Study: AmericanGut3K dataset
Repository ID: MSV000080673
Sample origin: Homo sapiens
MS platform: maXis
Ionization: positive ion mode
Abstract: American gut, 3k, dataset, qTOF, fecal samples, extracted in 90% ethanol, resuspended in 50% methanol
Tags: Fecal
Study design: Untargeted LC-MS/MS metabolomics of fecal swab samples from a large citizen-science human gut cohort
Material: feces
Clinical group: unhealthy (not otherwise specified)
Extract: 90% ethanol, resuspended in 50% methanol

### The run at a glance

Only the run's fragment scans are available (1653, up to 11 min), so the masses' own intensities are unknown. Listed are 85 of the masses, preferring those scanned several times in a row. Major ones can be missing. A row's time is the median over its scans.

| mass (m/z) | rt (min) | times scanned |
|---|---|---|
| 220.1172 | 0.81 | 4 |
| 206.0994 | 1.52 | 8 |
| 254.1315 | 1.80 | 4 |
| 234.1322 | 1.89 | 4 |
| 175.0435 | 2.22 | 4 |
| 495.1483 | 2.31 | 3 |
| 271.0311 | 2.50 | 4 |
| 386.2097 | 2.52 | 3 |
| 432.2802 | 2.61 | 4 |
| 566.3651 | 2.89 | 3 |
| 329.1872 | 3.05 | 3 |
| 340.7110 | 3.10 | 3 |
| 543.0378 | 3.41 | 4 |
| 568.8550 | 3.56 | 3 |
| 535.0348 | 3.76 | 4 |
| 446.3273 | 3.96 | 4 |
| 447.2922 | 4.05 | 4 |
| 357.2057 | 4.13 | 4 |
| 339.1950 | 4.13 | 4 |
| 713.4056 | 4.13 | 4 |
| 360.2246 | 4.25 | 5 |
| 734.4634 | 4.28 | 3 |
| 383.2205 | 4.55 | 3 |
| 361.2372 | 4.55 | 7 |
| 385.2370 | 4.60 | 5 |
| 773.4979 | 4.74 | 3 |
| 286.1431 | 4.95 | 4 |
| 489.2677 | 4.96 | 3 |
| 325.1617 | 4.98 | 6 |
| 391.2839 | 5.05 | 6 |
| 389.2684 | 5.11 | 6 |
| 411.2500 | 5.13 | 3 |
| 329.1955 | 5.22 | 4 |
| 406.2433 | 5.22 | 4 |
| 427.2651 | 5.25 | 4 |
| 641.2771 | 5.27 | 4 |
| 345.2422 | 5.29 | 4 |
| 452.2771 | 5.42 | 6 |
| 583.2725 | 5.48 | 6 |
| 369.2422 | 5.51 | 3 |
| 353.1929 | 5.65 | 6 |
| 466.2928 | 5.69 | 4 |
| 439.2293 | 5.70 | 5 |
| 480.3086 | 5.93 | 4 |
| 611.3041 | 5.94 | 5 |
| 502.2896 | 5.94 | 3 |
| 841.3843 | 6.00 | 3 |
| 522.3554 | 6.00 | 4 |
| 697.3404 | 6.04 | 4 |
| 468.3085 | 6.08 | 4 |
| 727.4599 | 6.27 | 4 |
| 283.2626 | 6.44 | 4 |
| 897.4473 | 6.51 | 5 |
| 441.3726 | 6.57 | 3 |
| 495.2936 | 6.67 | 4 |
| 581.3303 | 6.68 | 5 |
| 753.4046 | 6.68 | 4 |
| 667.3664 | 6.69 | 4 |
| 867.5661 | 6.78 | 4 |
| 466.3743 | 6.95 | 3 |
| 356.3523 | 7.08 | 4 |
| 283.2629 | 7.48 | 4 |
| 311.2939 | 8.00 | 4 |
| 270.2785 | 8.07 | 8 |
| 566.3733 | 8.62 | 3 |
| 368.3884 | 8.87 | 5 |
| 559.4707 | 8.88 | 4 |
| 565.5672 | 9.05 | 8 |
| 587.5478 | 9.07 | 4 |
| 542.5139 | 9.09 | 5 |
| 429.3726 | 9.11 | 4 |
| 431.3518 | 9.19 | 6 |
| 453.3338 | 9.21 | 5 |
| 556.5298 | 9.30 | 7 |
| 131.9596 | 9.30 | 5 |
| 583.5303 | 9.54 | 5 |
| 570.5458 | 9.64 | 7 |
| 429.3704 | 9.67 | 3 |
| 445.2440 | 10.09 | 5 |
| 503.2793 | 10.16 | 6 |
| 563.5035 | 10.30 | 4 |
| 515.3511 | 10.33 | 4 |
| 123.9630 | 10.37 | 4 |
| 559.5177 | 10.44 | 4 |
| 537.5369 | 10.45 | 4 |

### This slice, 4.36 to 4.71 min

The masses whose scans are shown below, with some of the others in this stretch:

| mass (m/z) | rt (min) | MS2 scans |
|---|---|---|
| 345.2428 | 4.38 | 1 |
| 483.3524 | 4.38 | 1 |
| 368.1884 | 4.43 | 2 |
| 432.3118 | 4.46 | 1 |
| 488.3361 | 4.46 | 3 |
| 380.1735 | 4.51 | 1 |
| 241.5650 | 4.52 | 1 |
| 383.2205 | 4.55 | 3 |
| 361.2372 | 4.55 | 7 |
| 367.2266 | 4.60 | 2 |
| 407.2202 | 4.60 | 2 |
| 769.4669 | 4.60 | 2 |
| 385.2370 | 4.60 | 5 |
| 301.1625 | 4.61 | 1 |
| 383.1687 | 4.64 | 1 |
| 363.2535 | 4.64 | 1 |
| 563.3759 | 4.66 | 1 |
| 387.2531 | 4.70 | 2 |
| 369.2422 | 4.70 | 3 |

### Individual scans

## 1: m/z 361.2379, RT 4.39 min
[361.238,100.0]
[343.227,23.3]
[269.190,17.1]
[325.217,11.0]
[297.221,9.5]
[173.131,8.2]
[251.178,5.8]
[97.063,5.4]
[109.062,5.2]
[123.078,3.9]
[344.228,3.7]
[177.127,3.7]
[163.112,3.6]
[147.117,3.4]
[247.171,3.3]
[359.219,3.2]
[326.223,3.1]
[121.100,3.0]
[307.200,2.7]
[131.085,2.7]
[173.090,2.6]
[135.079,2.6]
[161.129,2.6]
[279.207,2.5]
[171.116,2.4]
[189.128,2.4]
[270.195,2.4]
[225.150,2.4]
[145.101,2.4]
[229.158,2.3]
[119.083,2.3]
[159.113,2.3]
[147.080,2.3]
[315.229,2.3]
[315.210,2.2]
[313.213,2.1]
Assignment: Composition C22H33O4+; not identified further.
Fragment ions: m/z 361.238 precursor | m/z 343.227 C22H31O3+ loss of H2O | m/z 325.217 C22H29O2+ loss of 2 H2O | m/z 315.229 C21H31O2+ loss of CH2O2 | m/z 313.213 C21H29O2+ loss of CH4O2 | m/z 297.221 C21H29O+ loss of CH2O2 + H2O | m/z 279.207 C21H27+ | m/z 269.190 C19H25O+ loss of C3H8O3 | m/z 251.178 C19H23+ | m/z 229.158 C16H21O+ | m/z 189.128 C13H17O+ | m/z 177.127 C12H17O+ | m/z 173.131 C13H17+ | m/z 171.116 C13H15+ | m/z 147.117 C11H15+ | m/z 147.080 C10H11O+ | m/z 145.101 C11H13+ | m/z 135.079 C9H11O+ | m/z 131.085 C10H11+ | m/z 121.100 C9H13+ | m/z 97.063 C6H9O+

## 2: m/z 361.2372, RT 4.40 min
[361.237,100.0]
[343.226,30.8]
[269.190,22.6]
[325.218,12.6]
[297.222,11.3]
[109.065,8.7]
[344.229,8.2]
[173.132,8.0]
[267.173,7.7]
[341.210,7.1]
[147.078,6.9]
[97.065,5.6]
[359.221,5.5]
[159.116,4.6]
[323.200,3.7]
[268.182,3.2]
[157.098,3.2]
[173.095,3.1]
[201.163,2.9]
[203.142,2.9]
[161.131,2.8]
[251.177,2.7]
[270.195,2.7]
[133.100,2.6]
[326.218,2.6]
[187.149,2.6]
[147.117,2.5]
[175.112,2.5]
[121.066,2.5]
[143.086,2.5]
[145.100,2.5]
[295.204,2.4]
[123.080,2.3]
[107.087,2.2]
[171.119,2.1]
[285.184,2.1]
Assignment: C22H33O4+; most likely C22H32O4 as [M+H]+. No structure assigned. Likely class: Steroids and steroid derivatives.
Fragment ions: m/z 361.237 precursor | m/z 343.226 C22H31O3+ loss of H2O | m/z 297.222 C21H29O+ loss of CH2O2 + H2O | m/z 295.204 C21H27O+ | m/z 285.184 C19H25O2+ loss of C3H8O2 | m/z 269.190 C19H25O+ loss of C3H8O3 | m/z 267.173 C19H23O+ | m/z 251.177 C19H23+ | m/z 203.142 C14H19O+ | m/z 201.163 C15H21+ | m/z 187.149 C14H19+ | m/z 175.112 C12H15O+ | m/z 173.132 C13H17+ | m/z 173.095 C12H13O+ | m/z 161.131 C12H17+ | m/z 159.116 C12H15+ | m/z 147.117 C11H15+ | m/z 145.100 C11H13+ | m/z 133.100 C10H13+ | m/z 123.080 C8H11O+ | m/z 109.065 C7H9O+ | m/z 97.065 C6H9O+
Candidates for C22H32O4 [M+H]+, with the chance of each: 9alpha-hydroxy-3-oxo-23,24-bisnorchol-4-en-22-oate, CC(C(=O)O)C1CCC2C3CCC4=CC(=O)CCC4(C)C3(O)CCC12C 18% | CC(C(=O)O)C1CCC2C3CCC4=CC(=O)CCC4(C)C3CC(O)C12C (in silico) 3% | something else 79%

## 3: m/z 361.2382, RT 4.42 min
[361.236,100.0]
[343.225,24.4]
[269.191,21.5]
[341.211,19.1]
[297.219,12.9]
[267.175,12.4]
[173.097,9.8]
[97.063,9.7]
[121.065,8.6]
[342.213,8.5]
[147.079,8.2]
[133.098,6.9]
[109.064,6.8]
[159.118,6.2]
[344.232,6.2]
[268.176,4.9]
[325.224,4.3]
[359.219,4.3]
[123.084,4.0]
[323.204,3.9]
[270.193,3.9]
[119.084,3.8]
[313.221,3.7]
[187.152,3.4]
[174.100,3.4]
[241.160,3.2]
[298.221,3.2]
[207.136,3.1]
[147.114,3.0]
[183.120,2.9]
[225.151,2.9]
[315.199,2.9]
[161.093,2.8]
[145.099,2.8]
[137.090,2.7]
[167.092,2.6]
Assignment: Composition C22H33O4+; not identified further.
Fragment ions: m/z 361.236 precursor | m/z 343.225 C22H31O3+ loss of H2O | m/z 297.219 C21H29O+ loss of CH2O2 + H2O | m/z 269.191 C19H25O+ loss of C3H8O3 | m/z 267.175 C19H23O+ | m/z 207.136 C13H19O2+ | m/z 147.079 C10H11O+ | m/z 145.099 C11H13+ | m/z 121.065 C8H9O+ | m/z 119.084 C9H11+ | m/z 109.064 C7H9O+ | m/z 97.063 C6H9O+
Candidates for C22H32O4 [M+H]+, with the chance of each: 9alpha-hydroxy-3-oxo-23,24-bisnorchol-4-en-22-oate, CC(C(=O)O)C1CCC2C3CCC4=CC(=O)CCC4(C)C3(O)CCC12C 22% | CC12CCC(=O)C=C1CCC1C2CCC2(C)C1CCC2(CCO)C(=O)O 7% | 11beta,17beta-Dihydroxyandrost-4-en-3-one 17-propionate, CCC(=O)OC1CCC2C3CCC4=CC(=O)CCC4(C)C3C(O)CC12C 4% | Resocortol, CCC(=O)C1(O)CCC2C3CCC4=CC(=O)CCC4(C)C3C(O)CC21C 4% | something else 63%

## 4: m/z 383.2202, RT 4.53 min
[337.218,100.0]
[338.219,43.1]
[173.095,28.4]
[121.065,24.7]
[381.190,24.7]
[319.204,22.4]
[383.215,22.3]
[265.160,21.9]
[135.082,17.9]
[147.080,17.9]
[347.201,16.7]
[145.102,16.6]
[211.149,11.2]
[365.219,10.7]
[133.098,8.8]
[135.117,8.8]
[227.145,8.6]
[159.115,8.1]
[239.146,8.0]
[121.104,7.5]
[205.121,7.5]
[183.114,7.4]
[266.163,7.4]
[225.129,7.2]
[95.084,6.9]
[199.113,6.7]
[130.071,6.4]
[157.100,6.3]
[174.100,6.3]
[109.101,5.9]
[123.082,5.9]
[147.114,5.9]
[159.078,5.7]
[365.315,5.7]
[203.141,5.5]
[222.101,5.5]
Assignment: Appears at about the same time as scan 2, and the two masses fit one molecule, C22H32O4, as [M+H]+ there and [M+Na]+ here. From this scan alone: Composition C24H31O4+; not identified further. This scan alone may not settle the call.

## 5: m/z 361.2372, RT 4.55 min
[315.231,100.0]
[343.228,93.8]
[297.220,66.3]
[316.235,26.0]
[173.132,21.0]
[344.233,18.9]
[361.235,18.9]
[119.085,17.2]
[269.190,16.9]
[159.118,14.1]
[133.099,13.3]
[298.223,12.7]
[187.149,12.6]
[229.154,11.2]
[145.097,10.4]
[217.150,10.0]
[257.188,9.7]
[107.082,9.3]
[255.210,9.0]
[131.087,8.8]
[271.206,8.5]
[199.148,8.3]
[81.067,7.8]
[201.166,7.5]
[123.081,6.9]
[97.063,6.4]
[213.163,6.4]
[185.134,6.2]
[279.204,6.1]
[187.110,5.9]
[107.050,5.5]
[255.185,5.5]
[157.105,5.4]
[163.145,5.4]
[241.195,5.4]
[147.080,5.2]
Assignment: C22H33O4+; most likely C22H32O4 as [M+H]+. No structure assigned.
Fragment ions: m/z 361.235 precursor | m/z 315.231 C21H31O2+ loss of CH2O2 | m/z 297.220 C21H29O+ loss of CH2O2 + H2O | m/z 271.206 C19H27O+ loss of C3H6O3 | m/z 269.190 C19H25O+ loss of C3H8O3 | m/z 257.188 C18H25O+ | m/z 255.210 C19H27+ | m/z 241.195 C18H25+ | m/z 213.163 C16H21+ | m/z 199.148 C15H19+ | m/z 187.149 C14H19+ | m/z 187.110 C13H15O+ | m/z 173.132 C13H17+ | m/z 147.080 C10H11O+ | m/z 123.081 C8H11O+ | m/z 119.085 C9H11+ | m/z 107.050 C7H7O+ | m/z 97.063 C6H9O+
Candidates for C22H32O4 [M+H]+, with the chance of each: CC(C(=O)O)C1CCC2C3CCC4CC5CCC4(C)C3(O5)C(=O)CC12C 10% | CC(=O)C1(O)CCC2C3CC=C4CC(OC=O)CCC4(C)C3CCC21C 3% | CC(=O)C1(C(=O)O)CCC2C3CC=C4CC(O)CCC4(C)C3CCC21C 3% | something else 84%

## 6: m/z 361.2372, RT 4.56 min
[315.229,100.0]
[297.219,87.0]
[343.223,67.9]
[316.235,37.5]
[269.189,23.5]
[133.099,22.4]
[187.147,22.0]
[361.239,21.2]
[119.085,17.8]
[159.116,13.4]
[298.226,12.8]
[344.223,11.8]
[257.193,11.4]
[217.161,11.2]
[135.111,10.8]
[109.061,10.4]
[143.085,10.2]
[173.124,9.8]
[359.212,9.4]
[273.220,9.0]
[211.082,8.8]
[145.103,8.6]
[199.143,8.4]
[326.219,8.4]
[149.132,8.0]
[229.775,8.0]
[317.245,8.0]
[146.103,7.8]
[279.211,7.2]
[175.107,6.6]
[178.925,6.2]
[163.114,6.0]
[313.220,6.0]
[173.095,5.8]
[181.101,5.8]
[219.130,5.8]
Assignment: C22H33O4+; most likely C22H32O4 as [M+H]+. No structure assigned.
Fragment ions: m/z 361.239 precursor | m/z 343.223 C22H31O3+ loss of H2O | m/z 317.245 C21H33O2+ loss of CO2 | m/z 315.229 C21H31O2+ loss of CH2O2 | m/z 297.219 C21H29O+ loss of CH2O2 + H2O | m/z 279.211 C21H27+ | m/z 273.220 C19H29O+ loss of C3H4O3 | m/z 269.189 C19H25O+ loss of C3H8O3 | m/z 187.147 C14H19+ | m/z 181.101 C14H13+ | m/z 173.095 C12H13O+ | m/z 159.116 C12H15+ | m/z 149.132 C11H17+ | m/z 143.085 C11H11+ | m/z 133.099 C10H13+ | m/z 119.085 C9H11+
Candidates for C22H32O4 [M+H]+, with the chance of each: CC(C(=O)O)C1CCC2C3CCC4CC5CCC4(C)C3(O5)C(=O)CC12C 23% | CC(C(=O)O)C1CCC2C3CCC4CC(=O)CCC4(C)C3C(=O)CC12C 10% | 9alpha-hydroxy-3-oxo-23,24-bisnorchol-4-en-22-oate, CC(C(=O)O)C1CCC2C3CCC4=CC(=O)CCC4(C)C3(O)CCC12C 7% | CC(C(=O)O)C1CCC2C3CCC4=CC(=O)C(O)CC4(C)C3CCC12C 4% | something else 56%

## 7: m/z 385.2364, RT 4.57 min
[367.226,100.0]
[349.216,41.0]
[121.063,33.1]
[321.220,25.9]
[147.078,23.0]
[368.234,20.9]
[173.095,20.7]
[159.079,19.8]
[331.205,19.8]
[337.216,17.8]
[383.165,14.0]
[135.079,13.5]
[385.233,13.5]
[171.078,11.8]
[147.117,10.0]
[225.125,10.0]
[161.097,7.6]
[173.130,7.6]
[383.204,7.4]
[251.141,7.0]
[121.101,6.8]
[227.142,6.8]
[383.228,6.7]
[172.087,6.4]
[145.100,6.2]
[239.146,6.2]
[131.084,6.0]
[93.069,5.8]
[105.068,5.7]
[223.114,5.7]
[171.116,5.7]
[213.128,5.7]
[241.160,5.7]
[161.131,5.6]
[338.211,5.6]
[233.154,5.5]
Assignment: Composition C24H33O4+; not identified further.
Fragment ions: m/z 367.226 C24H31O3+ loss of H2O | m/z 349.216 C24H29O2+ loss of 2 H2O | m/z 337.216 C23H29O2+ loss of CH4O2 | m/z 331.205 C24H27O+ loss of 3 H2O | m/z 321.220 C23H29O+ loss of CH2O2 + H2O | m/z 251.141 C18H19O+ | m/z 241.160 C17H21O+ | m/z 233.154 C15H21O2+ | m/z 227.142 C16H19O+ | m/z 225.125 C16H17O+ | m/z 213.128 C15H17O+ | m/z 173.130 C13H17+ | m/z 173.095 C12H13O+ | m/z 171.116 C13H15+ | m/z 171.078 C12H11O+ | m/z 161.131 C12H17+ | m/z 159.079 C11H11O+ | m/z 147.117 C11H15+ | m/z 145.100 C11H13+ | m/z 135.079 C9H11O+ | m/z 131.084 C10H11+ | m/z 121.101 C9H13+ | m/z 121.063 C8H9O+ | m/z 105.068 C8H9+ | m/z 93.069 C7H9+

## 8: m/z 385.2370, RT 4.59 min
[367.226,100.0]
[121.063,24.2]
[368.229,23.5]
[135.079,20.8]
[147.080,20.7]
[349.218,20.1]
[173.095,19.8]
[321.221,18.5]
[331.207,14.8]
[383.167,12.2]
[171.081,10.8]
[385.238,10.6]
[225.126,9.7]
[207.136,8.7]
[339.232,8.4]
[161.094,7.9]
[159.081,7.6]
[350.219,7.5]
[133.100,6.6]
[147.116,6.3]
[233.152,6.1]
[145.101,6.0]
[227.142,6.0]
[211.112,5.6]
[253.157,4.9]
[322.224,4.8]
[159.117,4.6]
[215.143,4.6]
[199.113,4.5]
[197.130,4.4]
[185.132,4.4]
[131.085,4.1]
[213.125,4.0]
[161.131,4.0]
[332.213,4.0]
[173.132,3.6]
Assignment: Composition C24H33O4+; not identified further.
Fragment ions: m/z 385.238 precursor | m/z 367.226 C24H31O3+ loss of H2O | m/z 339.232 C23H31O2+ loss of CH2O2 | m/z 331.207 C24H27O+ loss of 3 H2O | m/z 321.221 C23H29O+ loss of CH2O2 + H2O | m/z 253.157 C18H21O+ | m/z 233.152 C15H21O2+ | m/z 227.142 C16H19O+ | m/z 225.126 C16H17O+ | m/z 215.143 C15H19O+ | m/z 213.125 C15H17O+ | m/z 211.112 C15H15O+ | m/z 207.136 C13H19O2+ | m/z 197.130 C15H17+ | m/z 185.132 C14H17+ | m/z 173.095 C12H13O+ | m/z 171.081 C12H11O+ | m/z 159.117 C12H15+ | m/z 159.081 C11H11O+ | m/z 147.116 C11H15+ | m/z 147.080 C10H11O+ | m/z 145.101 C11H13+ | m/z 135.079 C9H11O+ | m/z 133.100 C10H13+ | m/z 131.085 C10H11+ | m/z 121.063 C8H9O+

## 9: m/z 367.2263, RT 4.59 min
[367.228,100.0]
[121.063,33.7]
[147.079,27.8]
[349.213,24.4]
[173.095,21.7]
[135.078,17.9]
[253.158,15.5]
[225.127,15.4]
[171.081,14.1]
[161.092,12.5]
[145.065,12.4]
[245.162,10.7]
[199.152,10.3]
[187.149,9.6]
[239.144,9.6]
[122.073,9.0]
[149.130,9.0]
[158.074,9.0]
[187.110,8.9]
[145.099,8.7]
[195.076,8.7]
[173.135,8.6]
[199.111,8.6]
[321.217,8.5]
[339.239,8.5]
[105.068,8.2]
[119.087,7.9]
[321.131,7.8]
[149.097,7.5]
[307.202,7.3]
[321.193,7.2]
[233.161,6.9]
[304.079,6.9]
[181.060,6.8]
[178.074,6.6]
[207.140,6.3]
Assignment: Composition C24H31O3+; not identified further.

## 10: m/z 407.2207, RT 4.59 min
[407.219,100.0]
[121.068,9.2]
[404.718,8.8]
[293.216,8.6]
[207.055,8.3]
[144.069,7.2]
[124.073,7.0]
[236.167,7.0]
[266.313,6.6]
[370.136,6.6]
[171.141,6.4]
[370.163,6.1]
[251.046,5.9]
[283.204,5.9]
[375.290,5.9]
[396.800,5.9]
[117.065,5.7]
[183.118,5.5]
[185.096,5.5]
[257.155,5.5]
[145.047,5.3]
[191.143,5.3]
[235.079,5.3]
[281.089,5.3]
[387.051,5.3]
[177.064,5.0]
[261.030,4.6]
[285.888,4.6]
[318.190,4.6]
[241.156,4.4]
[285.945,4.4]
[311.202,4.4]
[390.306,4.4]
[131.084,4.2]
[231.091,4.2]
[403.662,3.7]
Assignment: Composition C24H32NaO4+; not identified further. Another ion of the same compound would help confirm this.

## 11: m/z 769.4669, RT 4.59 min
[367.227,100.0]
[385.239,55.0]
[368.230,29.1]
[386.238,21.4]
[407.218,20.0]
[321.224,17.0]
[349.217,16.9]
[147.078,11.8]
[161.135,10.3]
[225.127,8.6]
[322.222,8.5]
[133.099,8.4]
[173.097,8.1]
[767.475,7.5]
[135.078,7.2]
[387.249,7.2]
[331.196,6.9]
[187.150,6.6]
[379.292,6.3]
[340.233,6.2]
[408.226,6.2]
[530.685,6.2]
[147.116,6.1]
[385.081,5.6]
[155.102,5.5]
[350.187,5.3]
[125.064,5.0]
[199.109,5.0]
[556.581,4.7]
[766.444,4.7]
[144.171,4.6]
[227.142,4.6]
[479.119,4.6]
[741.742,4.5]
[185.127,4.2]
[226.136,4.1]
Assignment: Composition C48H65O8+; not identified further. Another ion of the same compound would help confirm this.
Fragment ions: m/z 407.218 C26H31O4+ | m/z 387.249 C24H35O4+ | m/z 367.227 C24H31O3+ | m/z 349.217 C24H29O2+ | m/z 321.224 C16H33O6+ | m/z 227.142 C16H19O+ | m/z 225.127 C16H17O+ | m/z 147.116 C11H15+ | m/z 133.099 C10H13+

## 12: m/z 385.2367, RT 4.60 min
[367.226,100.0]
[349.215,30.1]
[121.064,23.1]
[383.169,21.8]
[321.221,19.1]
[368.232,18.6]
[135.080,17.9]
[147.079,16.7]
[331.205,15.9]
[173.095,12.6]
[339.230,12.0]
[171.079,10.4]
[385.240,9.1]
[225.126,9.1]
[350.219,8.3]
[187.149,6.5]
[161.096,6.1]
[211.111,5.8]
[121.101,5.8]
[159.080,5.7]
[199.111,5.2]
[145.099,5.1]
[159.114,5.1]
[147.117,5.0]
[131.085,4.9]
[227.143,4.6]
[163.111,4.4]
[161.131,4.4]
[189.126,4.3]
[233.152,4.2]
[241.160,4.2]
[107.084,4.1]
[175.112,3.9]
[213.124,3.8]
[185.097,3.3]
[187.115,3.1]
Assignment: Composition C24H33O4+; not identified further.
Fragment ions: m/z 385.240 precursor | m/z 367.226 C24H31O3+ loss of H2O | m/z 349.215 C24H29O2+ loss of 2 H2O | m/z 339.230 C23H31O2+ loss of CH2O2 | m/z 331.205 C24H27O+ loss of 3 H2O | m/z 321.221 C23H29O+ loss of CH2O2 + H2O | m/z 233.152 C15H21O2+ | m/z 227.143 C16H19O+ | m/z 225.126 C16H17O+ | m/z 211.111 C15H15O+ | m/z 199.111 C14H15O+ | m/z 189.126 C13H17O+ | m/z 173.095 C12H13O+ | m/z 171.079 C12H11O+ | m/z 163.111 C11H15O+ | m/z 161.131 C12H17+ | m/z 161.096 C11H13O+ | m/z 159.080 C11H11O+ | m/z 147.117 C11H15+ | m/z 147.079 C10H11O+ | m/z 135.080 C9H11O+ | m/z 131.085 C10H11+ | m/z 121.101 C9H13+ | m/z 121.064 C8H9O+ | m/z 107.084 C8H11+

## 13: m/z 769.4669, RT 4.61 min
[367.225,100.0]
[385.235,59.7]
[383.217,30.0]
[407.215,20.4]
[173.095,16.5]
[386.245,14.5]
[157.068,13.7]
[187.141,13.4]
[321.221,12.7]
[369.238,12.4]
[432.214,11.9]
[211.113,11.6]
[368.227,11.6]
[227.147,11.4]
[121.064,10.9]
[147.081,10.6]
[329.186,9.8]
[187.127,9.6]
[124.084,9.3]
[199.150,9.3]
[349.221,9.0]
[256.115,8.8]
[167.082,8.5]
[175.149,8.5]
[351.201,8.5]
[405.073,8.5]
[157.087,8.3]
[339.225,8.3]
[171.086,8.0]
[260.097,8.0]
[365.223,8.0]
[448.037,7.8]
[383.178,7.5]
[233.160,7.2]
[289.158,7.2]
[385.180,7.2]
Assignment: Best ion formula, uncertain: C48H65O8+. Another ion of the same compound would help confirm this.
Fragment ions: m/z 385.235 C24H33O4+ | m/z 383.217 C24H31O4+ | m/z 383.178 C30H23+ | m/z 369.238 C24H33O3+ | m/z 367.225 C24H31O3+ | m/z 365.223 C28H29+ | m/z 351.201 C16H31O8+ | m/z 349.221 C17H33O7+ | m/z 329.186 C24H25O+ | m/z 321.221 C23H29O+ | m/z 289.158 C21H21O+ | m/z 173.095 C12H13O+ | m/z 121.064 C8H9O+

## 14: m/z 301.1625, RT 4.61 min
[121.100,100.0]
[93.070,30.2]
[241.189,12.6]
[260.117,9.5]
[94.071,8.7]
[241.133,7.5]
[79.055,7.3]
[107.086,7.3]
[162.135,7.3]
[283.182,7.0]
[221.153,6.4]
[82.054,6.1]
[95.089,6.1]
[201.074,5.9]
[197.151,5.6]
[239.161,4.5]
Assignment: C15H25O6+; most likely C15H24O6 as [M+H]+. No structure assigned. This scan alone may not settle the call.
Fragment ions: m/z 221.153 C14H21O2+ loss of CH4O4 | m/z 201.074 C9H13O5+ | m/z 121.100 C9H13+ | m/z 107.086 C8H11+ | m/z 93.070 C7H9+ | m/z 79.055 C6H7+

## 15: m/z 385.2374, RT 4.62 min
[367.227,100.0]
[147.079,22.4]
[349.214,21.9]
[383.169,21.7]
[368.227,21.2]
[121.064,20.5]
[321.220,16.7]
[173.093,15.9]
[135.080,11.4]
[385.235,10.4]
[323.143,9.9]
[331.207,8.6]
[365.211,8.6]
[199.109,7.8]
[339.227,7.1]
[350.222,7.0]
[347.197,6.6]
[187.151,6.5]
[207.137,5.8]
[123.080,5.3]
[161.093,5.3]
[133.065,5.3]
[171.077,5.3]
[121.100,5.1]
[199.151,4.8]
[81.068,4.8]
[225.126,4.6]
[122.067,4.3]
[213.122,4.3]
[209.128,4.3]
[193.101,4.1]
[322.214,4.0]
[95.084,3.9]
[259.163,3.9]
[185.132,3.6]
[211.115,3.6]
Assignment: Composition C24H33O4+; not identified further.
Fragment ions: m/z 385.235 precursor | m/z 367.227 C24H31O3+ loss of H2O | m/z 349.214 C24H29O2+ loss of 2 H2O | m/z 331.207 C24H27O+ loss of 3 H2O | m/z 321.220 C23H29O+ loss of CH2O2 + H2O | m/z 225.126 C16H17O+ | m/z 207.137 C13H19O2+ | m/z 199.109 C14H15O+ | m/z 193.101 C15H13+ | m/z 147.079 C10H11O+ | m/z 135.080 C9H11O+ | m/z 133.065 C9H9O+ | m/z 123.080 C8H11O+ | m/z 121.100 C9H13+ | m/z 121.064 C8H9O+ | m/z 81.068 C6H9+

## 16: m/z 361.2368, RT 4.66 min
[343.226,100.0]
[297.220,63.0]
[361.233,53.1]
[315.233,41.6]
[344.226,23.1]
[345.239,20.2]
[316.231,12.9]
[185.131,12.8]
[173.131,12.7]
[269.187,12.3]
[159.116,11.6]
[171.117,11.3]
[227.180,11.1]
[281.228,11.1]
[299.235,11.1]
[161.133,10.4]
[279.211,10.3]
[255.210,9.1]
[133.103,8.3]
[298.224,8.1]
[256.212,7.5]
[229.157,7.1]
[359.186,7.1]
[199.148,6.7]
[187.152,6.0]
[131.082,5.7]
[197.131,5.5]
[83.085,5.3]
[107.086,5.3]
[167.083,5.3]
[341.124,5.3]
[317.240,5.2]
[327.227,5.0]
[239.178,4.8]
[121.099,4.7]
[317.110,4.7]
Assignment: C22H33O4+; most likely C22H32O4 as [M+H]+. No structure assigned.
Fragment ions: m/z 361.233 precursor | m/z 343.226 C22H31O3+ loss of H2O | m/z 299.235 C21H31O+ loss of CH2O3 | m/z 297.220 C21H29O+ loss of CH2O2 + H2O | m/z 279.211 C21H27+ | m/z 269.187 C19H25O+ loss of C3H8O3 | m/z 255.210 C19H27+ | m/z 239.178 C18H23+ | m/z 229.157 C16H21O+ | m/z 227.180 C17H23+ | m/z 199.148 C15H19+ | m/z 197.131 C15H17+ | m/z 185.131 C14H17+ | m/z 173.131 C13H17+ | m/z 171.117 C13H15+ | m/z 167.083 C13H11+ | m/z 159.116 C12H15+ | m/z 121.099 C9H13+ | m/z 107.086 C8H11+ | m/z 83.085 C6H11+
Candidates for C22H32O4 [M+H]+, with the chance of each: CC(C(=O)O)C1CCC2C3CCC4CC5CCC4(C)C3(O5)C(=O)CC12C 10% | CC(=O)C1(O)CCC2C3CC=C4CC(OC=O)CCC4(C)C3CCC21C 3% | CC(=O)C1(C(=O)O)CCC2C3CC=C4CC(O)CCC4(C)C3CCC21C 3% | something else 84%

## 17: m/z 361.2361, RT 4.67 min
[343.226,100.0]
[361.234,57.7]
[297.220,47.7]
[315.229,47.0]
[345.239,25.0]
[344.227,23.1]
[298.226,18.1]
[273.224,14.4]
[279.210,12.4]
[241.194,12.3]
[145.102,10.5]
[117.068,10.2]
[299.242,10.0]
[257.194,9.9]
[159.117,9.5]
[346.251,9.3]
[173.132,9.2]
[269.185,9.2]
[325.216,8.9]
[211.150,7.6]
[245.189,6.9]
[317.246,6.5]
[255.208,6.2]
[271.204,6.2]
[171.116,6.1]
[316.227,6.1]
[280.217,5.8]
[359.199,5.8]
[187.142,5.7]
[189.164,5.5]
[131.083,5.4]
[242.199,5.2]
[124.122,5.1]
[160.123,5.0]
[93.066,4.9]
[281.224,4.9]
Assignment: Composition C22H33O4+; not identified further.
Fragment ions: m/z 361.234 precursor | m/z 343.226 C22H31O3+ loss of H2O | m/z 325.216 C22H29O2+ loss of 2 H2O | m/z 317.246 C21H33O2+ loss of CO2 | m/z 315.229 C21H31O2+ loss of CH2O2 | m/z 297.220 C21H29O+ loss of CH2O2 + H2O | m/z 281.224 C21H29+ loss of CH4O4 | m/z 279.210 C21H27+ | m/z 271.204 C19H27O+ loss of C3H6O3 | m/z 255.208 C19H27+ | m/z 245.189 C17H25O+ | m/z 241.194 C18H25+ | m/z 189.164 C14H21+ | m/z 173.132 C13H17+ | m/z 171.116 C13H15+ | m/z 145.102 C11H13+ | m/z 117.068 C9H9+

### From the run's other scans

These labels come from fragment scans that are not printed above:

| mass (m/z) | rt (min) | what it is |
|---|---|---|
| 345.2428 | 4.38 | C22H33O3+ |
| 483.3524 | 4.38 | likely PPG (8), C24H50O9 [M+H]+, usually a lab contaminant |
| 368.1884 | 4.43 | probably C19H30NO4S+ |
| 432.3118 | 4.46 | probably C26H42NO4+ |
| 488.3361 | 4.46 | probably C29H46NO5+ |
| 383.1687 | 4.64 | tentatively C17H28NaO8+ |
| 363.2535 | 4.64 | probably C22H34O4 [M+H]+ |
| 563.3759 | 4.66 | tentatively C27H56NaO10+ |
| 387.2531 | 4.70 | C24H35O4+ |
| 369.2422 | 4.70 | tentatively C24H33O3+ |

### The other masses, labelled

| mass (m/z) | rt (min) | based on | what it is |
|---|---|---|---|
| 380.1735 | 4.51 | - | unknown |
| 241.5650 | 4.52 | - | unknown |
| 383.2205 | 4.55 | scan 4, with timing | probably C24H31O4+, though it may just be [M+Na]+ of the molecule that gives 361.2372 (C22H32O4) |
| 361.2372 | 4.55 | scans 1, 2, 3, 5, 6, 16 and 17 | probably C22H32O4 [M+H]+ |
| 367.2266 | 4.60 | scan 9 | probably C24H31O3+ |
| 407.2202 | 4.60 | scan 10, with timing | probably C24H32NaO4+, though it may just be [M+2Na-H]+ of the molecule that gives 363.2535 (C22H34O4) |
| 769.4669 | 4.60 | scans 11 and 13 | probably C48H65O8+ |
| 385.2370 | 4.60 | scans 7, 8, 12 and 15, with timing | C24H33O4+, though it may just be [M+Na]+ of the molecule that gives 363.2535 (C22H34O4) |
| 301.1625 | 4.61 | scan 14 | probably C15H24O6 [M+H]+ |